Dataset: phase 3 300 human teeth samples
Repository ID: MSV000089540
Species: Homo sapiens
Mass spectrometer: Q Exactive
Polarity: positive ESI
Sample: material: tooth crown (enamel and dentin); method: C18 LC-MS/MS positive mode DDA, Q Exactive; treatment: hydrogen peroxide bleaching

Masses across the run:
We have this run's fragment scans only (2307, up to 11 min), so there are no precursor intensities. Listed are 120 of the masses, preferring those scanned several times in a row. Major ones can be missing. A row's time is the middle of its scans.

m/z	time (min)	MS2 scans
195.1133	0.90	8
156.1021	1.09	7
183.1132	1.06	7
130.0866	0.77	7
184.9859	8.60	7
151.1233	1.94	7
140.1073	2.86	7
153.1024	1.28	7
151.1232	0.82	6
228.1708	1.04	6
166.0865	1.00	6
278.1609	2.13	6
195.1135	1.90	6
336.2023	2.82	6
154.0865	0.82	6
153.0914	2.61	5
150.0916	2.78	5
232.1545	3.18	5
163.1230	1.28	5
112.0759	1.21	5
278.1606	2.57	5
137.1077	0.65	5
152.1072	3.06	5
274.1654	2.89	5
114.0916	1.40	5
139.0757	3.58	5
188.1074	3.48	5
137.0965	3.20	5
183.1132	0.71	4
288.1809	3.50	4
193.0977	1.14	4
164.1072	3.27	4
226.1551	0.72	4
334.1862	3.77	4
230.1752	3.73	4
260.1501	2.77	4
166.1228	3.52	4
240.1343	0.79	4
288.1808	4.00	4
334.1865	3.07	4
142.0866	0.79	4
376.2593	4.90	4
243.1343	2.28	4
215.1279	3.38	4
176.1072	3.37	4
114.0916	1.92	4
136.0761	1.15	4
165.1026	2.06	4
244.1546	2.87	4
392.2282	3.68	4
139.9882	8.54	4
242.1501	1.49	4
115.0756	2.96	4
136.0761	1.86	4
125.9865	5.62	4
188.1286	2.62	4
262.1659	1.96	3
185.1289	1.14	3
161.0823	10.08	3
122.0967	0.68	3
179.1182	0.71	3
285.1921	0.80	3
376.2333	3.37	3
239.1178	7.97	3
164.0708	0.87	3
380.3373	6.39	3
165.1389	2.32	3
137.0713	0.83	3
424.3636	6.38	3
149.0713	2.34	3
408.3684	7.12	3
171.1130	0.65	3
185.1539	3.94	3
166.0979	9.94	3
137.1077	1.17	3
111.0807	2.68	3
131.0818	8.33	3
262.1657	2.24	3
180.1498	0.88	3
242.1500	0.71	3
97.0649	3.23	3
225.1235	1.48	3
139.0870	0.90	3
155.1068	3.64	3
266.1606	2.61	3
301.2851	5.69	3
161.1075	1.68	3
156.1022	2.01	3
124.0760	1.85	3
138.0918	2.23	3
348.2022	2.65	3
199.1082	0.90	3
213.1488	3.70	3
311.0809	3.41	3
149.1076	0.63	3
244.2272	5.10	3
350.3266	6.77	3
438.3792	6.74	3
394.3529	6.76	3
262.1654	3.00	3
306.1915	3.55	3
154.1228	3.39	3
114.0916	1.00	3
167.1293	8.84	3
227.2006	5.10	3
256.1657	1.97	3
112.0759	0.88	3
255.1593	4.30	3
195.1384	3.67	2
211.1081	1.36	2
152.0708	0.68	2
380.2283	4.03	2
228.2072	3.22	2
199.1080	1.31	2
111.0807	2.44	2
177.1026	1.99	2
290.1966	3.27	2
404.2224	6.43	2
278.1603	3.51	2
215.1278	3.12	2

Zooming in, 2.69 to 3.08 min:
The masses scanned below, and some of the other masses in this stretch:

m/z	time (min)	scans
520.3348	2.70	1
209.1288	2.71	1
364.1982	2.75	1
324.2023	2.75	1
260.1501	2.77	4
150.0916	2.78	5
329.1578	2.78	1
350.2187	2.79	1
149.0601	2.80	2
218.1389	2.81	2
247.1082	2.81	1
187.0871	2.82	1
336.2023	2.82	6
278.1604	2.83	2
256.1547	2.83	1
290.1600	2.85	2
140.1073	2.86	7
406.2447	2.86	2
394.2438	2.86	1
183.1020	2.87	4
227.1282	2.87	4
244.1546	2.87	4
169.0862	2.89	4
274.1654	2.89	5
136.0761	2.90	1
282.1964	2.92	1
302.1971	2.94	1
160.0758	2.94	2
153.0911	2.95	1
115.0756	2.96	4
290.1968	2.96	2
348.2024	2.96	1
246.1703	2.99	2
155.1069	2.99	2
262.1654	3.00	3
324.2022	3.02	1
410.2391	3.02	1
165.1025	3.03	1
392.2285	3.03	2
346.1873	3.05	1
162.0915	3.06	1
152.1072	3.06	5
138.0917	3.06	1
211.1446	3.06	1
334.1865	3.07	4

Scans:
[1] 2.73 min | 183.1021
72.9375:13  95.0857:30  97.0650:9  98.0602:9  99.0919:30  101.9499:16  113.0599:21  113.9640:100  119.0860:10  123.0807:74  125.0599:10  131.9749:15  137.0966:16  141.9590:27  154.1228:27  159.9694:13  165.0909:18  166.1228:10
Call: Ion C10H15O3+, likely [M+H]+ of C10H14O3; structure open. Much of the strong signal is not assigned to this ion.

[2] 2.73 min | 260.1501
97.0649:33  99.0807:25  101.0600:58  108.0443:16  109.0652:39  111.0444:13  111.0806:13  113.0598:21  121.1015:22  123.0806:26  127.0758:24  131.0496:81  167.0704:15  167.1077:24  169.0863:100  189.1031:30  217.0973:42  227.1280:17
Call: Assigned ions: 169.0863 C9H13O3+, 131.0496 C9H7O+. Ion C12H22NO5+, likely [M+NH4]+ of C12H18O5; structure open. (p = 0.80)

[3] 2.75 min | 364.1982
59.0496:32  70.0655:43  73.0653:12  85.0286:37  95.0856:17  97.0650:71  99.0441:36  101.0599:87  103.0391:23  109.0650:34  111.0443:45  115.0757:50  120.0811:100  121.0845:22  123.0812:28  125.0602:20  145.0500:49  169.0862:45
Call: Ion formula probably C16H30NO8+. This ion alone may not settle the call. (p = 0.64)

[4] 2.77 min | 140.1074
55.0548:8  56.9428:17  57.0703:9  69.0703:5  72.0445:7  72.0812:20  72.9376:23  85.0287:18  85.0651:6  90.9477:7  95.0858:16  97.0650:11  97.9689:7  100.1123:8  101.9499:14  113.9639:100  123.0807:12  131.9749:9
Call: Ion formula probably C8H14NO+. Much of the strong signal is not assigned to this ion.

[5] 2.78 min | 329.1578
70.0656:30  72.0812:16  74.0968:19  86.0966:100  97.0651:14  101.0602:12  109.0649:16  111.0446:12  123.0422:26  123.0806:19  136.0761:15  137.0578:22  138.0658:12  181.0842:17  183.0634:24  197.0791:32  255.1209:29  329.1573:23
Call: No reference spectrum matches. No formula scored well. Low-mass fragments fit 123.0806 C8H11O+, 86.0966 C5H12N+, 74.0968 C4H12N+, 72.0812 C4H10N+, 70.0656 C4H8N+. Commonly read as 86.0966 (leucine or isoleucine immonium), 70.0656 (proline immonium), though other structures fit.

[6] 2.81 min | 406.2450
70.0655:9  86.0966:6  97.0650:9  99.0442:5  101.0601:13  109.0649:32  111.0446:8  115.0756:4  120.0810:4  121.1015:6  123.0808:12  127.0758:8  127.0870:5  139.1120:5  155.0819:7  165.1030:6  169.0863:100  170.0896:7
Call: Ion C19H36NO8+, likely [M+NH4]+ of C19H32O8; structure open. (p = 0.95)

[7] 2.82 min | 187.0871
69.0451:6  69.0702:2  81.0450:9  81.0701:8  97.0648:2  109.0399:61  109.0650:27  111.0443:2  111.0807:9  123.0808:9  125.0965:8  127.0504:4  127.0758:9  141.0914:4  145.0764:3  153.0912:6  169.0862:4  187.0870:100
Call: Ion C11H11N2O+, likely [M+H]+ of C11H10N2O; structure open. (p = 0.76)

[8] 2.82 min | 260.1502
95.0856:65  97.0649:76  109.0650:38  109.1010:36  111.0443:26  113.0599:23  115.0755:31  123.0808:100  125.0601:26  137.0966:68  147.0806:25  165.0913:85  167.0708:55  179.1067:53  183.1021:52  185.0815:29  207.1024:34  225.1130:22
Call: Ion formula C12H22NO5+; adduct and structure open. (p = 1.00)

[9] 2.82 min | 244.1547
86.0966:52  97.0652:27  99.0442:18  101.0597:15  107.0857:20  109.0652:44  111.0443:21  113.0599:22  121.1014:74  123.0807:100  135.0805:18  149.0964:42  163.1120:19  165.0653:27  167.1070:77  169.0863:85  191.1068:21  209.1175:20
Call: Fragment formulas: 169.0863 C9H13O3+, 167.1070 C10H15O2+, 123.0807 C8H11O+, 121.1014 C9H13+. Ion formula C12H22NO4+; adduct and structure open. (p = 1.00)

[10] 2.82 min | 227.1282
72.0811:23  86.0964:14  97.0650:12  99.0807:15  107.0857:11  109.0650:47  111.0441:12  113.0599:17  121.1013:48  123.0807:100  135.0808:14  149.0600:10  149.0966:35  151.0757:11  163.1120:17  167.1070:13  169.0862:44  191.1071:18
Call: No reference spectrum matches. No formula scored well. Neutral losses: 2 H2O to 191.1071, C2H4O2 to 167.1070, CH2O2 + H2O to 163.1120. Low-mass fragments fit 149.0966 C10H13O+, 123.0807 C8H11O+, 121.1013 C9H13+, 109.0650 C7H9O+, 72.0811 C4H10N+.

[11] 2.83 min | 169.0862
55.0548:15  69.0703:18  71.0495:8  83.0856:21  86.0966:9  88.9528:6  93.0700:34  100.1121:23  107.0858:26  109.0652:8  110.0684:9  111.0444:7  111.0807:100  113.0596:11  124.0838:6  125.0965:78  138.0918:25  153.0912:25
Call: Ion formula C9H13O3+; adduct and structure open. (p = 1.00)

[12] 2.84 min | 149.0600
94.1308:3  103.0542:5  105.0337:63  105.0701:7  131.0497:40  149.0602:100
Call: Fragments: 131.0497 C9H7O+, 105.0701 C8H9+, 105.0337 C7H5O+, 103.0542 C8H7+. Ion C9H9O2+, likely [M+H]+ of C9H8O2; structure open. (p = 0.97)

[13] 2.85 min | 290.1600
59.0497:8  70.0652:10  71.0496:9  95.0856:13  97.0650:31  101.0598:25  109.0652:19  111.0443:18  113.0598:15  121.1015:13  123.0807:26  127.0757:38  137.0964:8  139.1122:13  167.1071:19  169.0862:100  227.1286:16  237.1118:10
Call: Ion C13H24NO6+, likely [M+NH4]+ of C13H20O6; structure open. (p = 0.91)

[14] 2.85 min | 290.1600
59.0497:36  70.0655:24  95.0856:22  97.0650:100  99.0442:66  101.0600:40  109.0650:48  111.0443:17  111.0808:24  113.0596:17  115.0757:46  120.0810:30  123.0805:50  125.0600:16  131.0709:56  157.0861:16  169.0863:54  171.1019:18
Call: Ion formula C13H24NO6+; adduct and structure open. (p = 0.91)

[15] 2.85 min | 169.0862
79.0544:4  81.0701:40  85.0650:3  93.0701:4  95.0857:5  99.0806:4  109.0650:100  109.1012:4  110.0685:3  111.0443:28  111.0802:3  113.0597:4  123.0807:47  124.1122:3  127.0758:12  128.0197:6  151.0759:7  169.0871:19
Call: Assigned product ions: 123.0807 C8H11O+, 109.0650 C7H9O+, 81.0701 C6H9+. Ion formula C9H13O3+; adduct and structure open. (p = 1.00)

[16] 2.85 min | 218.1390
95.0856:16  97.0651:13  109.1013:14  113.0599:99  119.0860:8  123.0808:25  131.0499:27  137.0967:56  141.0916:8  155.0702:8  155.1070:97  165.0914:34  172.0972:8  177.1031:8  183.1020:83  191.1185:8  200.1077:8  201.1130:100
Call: Ion formula C10H20NO4+; adduct and structure open. (p = 1.00)

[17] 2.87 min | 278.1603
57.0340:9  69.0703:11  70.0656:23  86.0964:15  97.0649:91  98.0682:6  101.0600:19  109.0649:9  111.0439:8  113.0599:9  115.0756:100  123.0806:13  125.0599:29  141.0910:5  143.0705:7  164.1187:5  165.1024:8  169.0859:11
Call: Peaks explained: 125.0599 C7H9O2+, 123.0806 C8H11O+, 115.0756 C6H11O2+, 101.0600 C5H9O2+, 97.0649 C6H9O+, 69.0703 C5H9+. Ion formula C12H24NO6+; adduct and structure open. (p = 0.99)

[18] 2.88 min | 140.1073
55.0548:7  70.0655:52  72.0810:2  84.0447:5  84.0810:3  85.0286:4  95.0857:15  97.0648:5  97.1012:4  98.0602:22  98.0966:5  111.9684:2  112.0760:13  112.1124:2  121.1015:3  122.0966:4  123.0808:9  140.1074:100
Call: Assigned product ions: 98.0602 C5H8NO+, 95.0857 C7H11+, 70.0655 C4H8N+. Ion formula C8H14NO+; adduct and structure open. (p = 1.00)

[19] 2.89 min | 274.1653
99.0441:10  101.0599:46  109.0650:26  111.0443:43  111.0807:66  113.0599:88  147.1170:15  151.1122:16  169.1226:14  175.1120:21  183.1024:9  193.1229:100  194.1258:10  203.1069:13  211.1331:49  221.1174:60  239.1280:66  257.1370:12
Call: Assigned ions: 193.1229 C12H17O2+, 113.0599 C6H9O2+, 111.0807 C7H11O+. Ion formula C13H24NO5+; adduct and structure open. (p = 1.00)

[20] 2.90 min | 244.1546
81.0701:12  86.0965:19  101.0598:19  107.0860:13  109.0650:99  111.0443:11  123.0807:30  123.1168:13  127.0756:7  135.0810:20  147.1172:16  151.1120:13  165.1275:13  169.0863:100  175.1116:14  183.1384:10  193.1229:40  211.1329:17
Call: Ion formula C12H22NO4+; adduct and structure open. (p = 0.91)

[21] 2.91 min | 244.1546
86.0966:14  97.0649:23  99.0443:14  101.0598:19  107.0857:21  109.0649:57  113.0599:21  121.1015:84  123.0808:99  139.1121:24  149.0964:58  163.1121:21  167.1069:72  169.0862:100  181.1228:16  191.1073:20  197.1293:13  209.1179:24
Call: Peaks explained: 169.0862 C9H13O3+, 123.0808 C8H11O+. Ion formula C12H22NO4+; adduct and structure open. (p = 1.00)

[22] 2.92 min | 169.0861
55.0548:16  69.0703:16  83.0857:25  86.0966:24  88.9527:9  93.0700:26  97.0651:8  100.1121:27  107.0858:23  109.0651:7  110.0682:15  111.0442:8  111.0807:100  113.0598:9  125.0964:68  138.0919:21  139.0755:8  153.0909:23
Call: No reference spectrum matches. No formula scored well. Neutral losses: CO2 to 125.0964, C3H2O3 to 83.0857. Low-mass fragments fit 125.0964 C8H13O+, 111.0807 C7H11O+, 107.0858 C8H11+, 93.0700 C7H9+, 83.0857 C6H11+.

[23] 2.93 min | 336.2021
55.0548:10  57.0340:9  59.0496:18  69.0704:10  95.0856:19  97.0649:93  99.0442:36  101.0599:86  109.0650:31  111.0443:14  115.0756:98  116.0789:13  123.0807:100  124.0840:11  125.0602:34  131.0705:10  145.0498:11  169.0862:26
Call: Ion C15H30NO7+, likely [M+NH4]+ of C15H26O7; structure open. (p = 0.88)

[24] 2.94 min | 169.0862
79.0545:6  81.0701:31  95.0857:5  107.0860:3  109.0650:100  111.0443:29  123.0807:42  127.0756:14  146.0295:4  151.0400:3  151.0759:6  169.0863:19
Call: Ion formula C9H13O3+; adduct and structure open. (p = 1.00)

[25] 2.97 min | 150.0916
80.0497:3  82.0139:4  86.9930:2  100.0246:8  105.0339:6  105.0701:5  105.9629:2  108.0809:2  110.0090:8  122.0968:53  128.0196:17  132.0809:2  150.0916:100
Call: Assigned ions: 122.0968 C8H12N+, 105.0339 C7H5O+. Ion formula C9H12NO+; adduct and structure open. (p = 0.96)

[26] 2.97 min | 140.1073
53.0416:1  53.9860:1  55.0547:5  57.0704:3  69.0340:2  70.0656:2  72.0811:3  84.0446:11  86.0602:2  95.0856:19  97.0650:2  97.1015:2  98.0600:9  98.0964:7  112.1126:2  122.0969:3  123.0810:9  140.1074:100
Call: Ion formula C8H14NO+; adduct and structure open. (p = 0.98)

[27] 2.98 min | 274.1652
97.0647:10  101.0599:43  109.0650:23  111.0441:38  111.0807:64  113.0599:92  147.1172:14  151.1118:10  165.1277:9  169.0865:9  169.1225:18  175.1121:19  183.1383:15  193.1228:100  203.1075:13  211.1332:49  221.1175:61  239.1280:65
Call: Peaks explained: 193.1228 C12H17O2+, 113.0599 C6H9O2+. Ion C13H24NO5+, likely [M+NH4]+ of C13H20O5; structure open. (p = 0.97).
Candidates for C13H20O5 [M+NH4]+, with the chance of each: CC1CC(C)(C2OC(=O)C(C)C(O)C2C)OC1=O: 0.37; CC(=O)C1(C)CC2(O)CC(C)(C(C)=O)OC2(C)O1: 0.08; none of these: 0.55

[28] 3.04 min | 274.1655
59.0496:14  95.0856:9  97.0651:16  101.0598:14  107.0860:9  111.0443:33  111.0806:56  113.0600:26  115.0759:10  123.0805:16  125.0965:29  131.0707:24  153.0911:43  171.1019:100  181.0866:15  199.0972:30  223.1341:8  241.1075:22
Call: Ion C13H24NO5+, likely [M+NH4]+ of C13H20O5; structure open. (p = 0.96)

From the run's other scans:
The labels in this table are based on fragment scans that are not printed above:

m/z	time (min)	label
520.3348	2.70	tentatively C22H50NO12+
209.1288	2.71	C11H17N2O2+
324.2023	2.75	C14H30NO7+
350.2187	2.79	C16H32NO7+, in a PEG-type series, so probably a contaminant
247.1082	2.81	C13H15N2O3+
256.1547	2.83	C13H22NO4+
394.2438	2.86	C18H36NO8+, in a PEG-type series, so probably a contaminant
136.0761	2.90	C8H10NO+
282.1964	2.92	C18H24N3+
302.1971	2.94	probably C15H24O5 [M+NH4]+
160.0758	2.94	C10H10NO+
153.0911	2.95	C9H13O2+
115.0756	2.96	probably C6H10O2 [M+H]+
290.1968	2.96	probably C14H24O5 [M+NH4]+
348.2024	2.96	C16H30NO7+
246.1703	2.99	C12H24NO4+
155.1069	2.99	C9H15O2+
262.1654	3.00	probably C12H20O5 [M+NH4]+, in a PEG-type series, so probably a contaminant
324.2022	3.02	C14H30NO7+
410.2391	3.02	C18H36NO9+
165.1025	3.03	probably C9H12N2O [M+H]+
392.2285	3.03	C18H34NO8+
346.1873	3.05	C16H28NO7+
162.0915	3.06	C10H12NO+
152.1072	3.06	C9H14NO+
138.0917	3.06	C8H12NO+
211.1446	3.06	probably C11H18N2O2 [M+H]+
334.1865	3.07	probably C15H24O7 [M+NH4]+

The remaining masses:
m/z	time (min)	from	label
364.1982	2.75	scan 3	tentatively C16H30NO8+
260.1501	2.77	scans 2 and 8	probably C12H18O5 [M+NH4]+
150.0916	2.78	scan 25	C9H12NO+
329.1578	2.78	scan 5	unassigned
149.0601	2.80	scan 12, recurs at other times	probably C9H8O2 [M+H]+ (perhaps background, or a peak's tail)
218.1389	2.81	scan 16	C10H20NO4+, in a PEG-type series, so probably a contaminant
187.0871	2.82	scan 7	probably C11H10N2O [M+H]+
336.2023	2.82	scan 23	probably C15H26O7 [M+NH4]+
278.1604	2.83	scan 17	C12H24NO6+
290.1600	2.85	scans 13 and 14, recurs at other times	probably C13H20O6 [M+NH4]+ (perhaps background, or a peak's tail)
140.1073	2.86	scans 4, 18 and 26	tentatively C8H14NO+ (the spectrum may be mixed)
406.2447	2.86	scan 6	probably C19H32O8 [M+NH4]+
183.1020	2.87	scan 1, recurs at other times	probably C10H14O3 [M+H]+ (the spectrum may be mixed) (perhaps background, or a peak's tail)
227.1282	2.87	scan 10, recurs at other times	unassigned (perhaps background, or a peak's tail)
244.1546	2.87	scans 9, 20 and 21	C12H22NO4+
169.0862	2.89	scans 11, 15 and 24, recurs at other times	C9H13O3+ (perhaps background, or a peak's tail)
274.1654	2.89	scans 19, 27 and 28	probably C13H20O5 [M+NH4]+